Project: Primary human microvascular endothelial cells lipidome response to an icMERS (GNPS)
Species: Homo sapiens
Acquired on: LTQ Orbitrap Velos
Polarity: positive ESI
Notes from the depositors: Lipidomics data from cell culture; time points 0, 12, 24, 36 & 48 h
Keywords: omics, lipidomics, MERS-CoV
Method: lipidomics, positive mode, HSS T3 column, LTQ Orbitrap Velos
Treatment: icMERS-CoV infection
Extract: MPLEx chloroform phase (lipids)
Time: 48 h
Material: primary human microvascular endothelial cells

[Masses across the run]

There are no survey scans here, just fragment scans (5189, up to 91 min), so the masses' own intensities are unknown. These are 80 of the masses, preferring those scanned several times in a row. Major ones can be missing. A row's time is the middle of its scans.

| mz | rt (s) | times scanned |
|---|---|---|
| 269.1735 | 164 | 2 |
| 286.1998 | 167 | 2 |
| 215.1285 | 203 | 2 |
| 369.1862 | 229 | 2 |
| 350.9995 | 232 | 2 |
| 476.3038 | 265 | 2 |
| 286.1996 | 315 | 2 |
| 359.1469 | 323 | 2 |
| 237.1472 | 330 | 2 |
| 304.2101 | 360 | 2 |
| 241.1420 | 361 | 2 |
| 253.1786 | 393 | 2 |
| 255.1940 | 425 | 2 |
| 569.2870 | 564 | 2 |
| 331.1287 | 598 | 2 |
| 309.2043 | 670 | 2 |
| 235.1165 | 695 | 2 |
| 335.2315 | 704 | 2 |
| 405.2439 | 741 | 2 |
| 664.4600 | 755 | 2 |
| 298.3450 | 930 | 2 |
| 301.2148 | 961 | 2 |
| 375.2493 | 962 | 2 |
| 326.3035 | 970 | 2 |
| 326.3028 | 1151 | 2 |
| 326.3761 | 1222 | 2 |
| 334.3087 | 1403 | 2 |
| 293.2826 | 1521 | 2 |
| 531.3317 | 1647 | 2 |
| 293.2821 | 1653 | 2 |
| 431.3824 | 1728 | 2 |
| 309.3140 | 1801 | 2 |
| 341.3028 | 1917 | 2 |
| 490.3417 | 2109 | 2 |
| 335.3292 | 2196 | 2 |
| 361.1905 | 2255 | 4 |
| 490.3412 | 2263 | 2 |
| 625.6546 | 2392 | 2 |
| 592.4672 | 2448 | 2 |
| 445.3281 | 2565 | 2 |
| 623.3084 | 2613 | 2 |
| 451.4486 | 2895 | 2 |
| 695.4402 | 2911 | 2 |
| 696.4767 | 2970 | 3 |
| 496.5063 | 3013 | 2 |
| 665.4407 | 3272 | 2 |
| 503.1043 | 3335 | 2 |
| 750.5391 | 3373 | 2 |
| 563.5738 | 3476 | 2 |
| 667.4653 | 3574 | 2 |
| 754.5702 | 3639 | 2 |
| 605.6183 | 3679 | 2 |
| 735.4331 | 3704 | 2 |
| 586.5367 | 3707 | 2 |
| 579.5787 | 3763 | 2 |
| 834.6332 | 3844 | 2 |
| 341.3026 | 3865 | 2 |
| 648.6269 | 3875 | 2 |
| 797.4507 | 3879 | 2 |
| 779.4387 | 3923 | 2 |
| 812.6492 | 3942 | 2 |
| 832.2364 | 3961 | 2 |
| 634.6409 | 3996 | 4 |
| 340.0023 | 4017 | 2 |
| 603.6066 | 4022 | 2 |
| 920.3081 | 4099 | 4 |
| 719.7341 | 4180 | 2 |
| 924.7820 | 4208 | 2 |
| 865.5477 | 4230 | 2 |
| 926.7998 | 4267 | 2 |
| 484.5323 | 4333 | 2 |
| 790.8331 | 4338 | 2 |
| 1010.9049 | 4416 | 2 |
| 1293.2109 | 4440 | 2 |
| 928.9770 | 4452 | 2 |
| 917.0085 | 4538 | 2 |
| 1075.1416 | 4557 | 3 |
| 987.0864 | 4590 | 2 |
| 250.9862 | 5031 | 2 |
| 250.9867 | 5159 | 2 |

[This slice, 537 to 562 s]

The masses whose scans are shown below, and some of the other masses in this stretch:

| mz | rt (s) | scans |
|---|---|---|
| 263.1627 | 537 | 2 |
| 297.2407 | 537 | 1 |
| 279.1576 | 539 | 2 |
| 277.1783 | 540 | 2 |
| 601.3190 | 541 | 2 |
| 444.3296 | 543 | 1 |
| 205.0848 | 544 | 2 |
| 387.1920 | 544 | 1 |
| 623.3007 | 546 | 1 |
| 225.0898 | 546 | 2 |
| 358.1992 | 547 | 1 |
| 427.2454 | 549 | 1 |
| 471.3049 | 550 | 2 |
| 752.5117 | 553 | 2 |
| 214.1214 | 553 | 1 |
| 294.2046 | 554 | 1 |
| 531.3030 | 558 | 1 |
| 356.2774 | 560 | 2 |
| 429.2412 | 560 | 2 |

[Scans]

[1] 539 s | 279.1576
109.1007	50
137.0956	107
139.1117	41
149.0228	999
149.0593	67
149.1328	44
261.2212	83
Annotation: Fragments: 149.0593 C9H9O2+, 149.0228 C8H5O3+, 137.0956 C9H13O+. C16H23O4+; most likely C16H22O4 as [M+H]+. No structure assigned. Confidence 0.95. Class: Benzene and substituted derivatives.

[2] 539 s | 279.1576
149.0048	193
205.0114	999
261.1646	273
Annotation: Ion formula C16H23O4+; adduct and structure open. A better scan would help confirm this. Much of the strong signal is not assigned to this ion.

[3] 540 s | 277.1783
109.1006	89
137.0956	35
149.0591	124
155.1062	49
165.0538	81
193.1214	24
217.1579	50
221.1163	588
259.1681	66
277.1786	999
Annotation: Peaks explained: 221.1163 C13H17O3+, 165.0538 C9H9O3+, 149.0591 C9H9O2+, 109.1006 C8H13+. Ion formula C17H25O3+; adduct and structure open. Confidence 1.00.

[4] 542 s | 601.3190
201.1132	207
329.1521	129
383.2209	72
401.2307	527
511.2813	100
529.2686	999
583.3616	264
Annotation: Ion formula C30H49O12+; adduct and structure open. A better scan would help confirm this.

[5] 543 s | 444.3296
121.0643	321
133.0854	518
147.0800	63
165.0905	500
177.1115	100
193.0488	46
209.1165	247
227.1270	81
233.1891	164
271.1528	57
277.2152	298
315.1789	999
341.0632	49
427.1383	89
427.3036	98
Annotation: Fragment formulas: 315.1789 C16H27O6+, 209.1165 C12H17O3+, 165.0905 C10H13O2+, 121.0643 C8H9O+. [M+NH4]+ of C24H42O6, probably CC(C)(C)CC(C)(C)c1ccc(OCCOCCOCCOCCOCCO)cc1. Confidence 0.71.
Ranked candidates for C24H42O6 [M+NH4]+: CC(C)(C)CC(C)(C)c1ccc(OCCOCCOCCOCCOCCO)cc1: 71%; CCCCCC(C)(C)c1ccc(OCCOCCOCCOCCOCCO)cc1: 4%; something else: 25%

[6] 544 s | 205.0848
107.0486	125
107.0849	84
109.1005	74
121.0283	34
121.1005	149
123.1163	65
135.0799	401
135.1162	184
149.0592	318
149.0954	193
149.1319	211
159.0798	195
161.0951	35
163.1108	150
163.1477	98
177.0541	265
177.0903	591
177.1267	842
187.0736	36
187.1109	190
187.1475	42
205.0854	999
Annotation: Assigned ions: 177.0903 C11H13O2+, 149.0592 C9H9O2+, 135.0799 C9H11O+. Ion formula probably C12H13O3+. Confidence 0.71.

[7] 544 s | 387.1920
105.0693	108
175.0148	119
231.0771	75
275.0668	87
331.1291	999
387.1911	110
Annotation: Precursor loses C4H8 to 331.1291. By mass alone: 105.0693 C8H9+.

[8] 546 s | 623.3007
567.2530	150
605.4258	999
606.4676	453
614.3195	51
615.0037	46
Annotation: Ion formula C30H48NaO12+; adduct and structure open. This ion alone may not settle the call.

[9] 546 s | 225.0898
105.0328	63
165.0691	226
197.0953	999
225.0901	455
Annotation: Peaks explained: 197.0953 C14H13O+, 165.0691 C13H9+, 105.0328 C7H5O+. Tentatively methyl 2-hydroxy-2,2-diphenylacetate, COC(=O)C(O)(c1ccccc1)c1ccccc1 (C15H14O3, [M+H-H2O]+). Confidence 0.68.
Ranked candidates for C15H14O3 [M+H-H2O]+: methyl 2-hydroxy-2,2-diphenylacetate, COC(=O)C(O)(c1ccccc1)c1ccccc1: 68%; something else: 32%

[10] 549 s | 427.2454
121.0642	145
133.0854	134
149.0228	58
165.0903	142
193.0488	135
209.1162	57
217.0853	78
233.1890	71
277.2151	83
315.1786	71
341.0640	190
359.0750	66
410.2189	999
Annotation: Precursor loses NH3 to 410.2189. By mass alone: 133.0854 C6H13O3+, 121.0642 C8H9O+.

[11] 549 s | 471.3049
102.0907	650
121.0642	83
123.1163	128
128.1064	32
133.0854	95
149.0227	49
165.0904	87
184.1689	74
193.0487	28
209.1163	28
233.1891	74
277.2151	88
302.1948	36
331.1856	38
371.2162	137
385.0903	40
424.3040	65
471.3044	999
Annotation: Formula candidates: C24H43N2O7+ 0.12. By mass alone: 133.0854 C6H13O3+, 123.1163 C9H15+, 121.0642 C8H9O+.

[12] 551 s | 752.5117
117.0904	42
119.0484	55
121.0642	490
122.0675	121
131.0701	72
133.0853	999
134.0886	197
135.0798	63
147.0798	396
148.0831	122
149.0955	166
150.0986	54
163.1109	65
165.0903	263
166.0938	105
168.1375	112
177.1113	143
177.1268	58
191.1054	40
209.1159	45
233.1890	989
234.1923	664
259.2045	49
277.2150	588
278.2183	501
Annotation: Assigned ions: 277.2150 C18H29O2+, 233.1890 C16H25O+, 165.0903 C10H13O2+, 147.0798 C10H11O+, 133.0853 C6H13O3+, 121.0642 C8H9O+. Tentatively CCCCCCCCc1ccc(OCCOCCOCCOCCOCCOCCOCCOCCOCCOCCOCCOCCO)cc1 or a related isomer (C38H70O13, [M+NH4]+). Confidence 0.51.
Ranked candidates for C38H70O13 [M+NH4]+: CCCCCCCCc1ccc(OCCOCCOCCOCCOCCOCCOCCOCCOCCOCCOCCOCCO)cc1: 17%; CC(C)(C)CC(C)(C)c1ccc(OCCOCCOCCOCCOCCOCCOCCOCCOCCOCCOCCOCCO)cc1: 17%; something else: 66%

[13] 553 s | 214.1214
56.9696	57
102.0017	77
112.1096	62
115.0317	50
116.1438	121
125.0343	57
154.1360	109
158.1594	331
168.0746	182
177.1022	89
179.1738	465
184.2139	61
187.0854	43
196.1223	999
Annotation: Ion formula C14H16NO+; adduct and structure open. A better scan would help confirm this. Much of the strong signal is not assigned to this ion.

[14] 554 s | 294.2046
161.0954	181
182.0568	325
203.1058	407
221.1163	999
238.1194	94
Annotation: Peaks explained: 221.1163 C13H17O3+, 161.0954 C11H13O+. C17H28NO3+; most likely C17H24O3 as [M+NH4]+. No structure assigned. Confidence 0.80. Class: Benzene and substituted derivatives.

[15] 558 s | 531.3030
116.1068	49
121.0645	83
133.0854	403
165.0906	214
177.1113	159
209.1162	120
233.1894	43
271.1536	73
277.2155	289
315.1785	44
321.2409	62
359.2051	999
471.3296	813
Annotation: Formula candidates: C27H48O8P+ 0.14. By mass alone: 133.0854 C6H13O3+, 121.0645 C8H9O+.

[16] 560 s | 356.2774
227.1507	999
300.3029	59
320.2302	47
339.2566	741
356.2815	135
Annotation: Ion formula C20H38NO4+; adduct and structure open. A better scan would help confirm this. Confidence 0.98.

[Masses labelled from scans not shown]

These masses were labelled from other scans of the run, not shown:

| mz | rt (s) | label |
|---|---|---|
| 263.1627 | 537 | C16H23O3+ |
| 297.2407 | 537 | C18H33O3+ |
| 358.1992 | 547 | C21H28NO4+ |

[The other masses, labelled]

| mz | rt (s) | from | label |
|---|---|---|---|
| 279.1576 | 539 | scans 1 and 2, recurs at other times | probably C16H22O4 [M+H]+ (perhaps background, or a peak's tail) |
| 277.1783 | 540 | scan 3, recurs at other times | C17H25O3+ (perhaps background, or a peak's tail) |
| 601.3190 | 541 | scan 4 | probably C30H49O12+ |
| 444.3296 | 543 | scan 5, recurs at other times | likely CC(C)(C)CC(C)(C)c1ccc(OCCOCCOCCOCCOCCO)cc1, C24H42O6 [M+NH4]+, usually a lab contaminant (perhaps background, or a peak's tail) |
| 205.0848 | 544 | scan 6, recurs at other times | tentatively C12H13O3+ (perhaps background, or a peak's tail) |
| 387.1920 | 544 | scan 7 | unknown |
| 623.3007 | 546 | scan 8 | probably C30H48NaO12+ |
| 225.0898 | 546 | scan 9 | tentatively methyl 2-hydroxy-2,2-diphenylacetate, C15H14O3 [M+H-H2O]+ |
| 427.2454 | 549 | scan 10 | unknown |
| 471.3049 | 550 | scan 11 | unknown |
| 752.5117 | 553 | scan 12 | tentatively CCCCCCCCc1ccc(OCCOCCOCCOCCOCCOCCOCCOCCOCCOCCOCCOCCO)cc1 or an isomer, C38H70O13 [M+NH4]+, usually a lab contaminant |
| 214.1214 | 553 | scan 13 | probably C14H16NO+ (the spectrum may be mixed) |
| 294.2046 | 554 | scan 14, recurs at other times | probably C17H24O3 [M+NH4]+ (perhaps background, or a peak's tail) |
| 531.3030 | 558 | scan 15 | unknown |
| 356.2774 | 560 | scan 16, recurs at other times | probably C20H38NO4+ (perhaps background, or a peak's tail) |
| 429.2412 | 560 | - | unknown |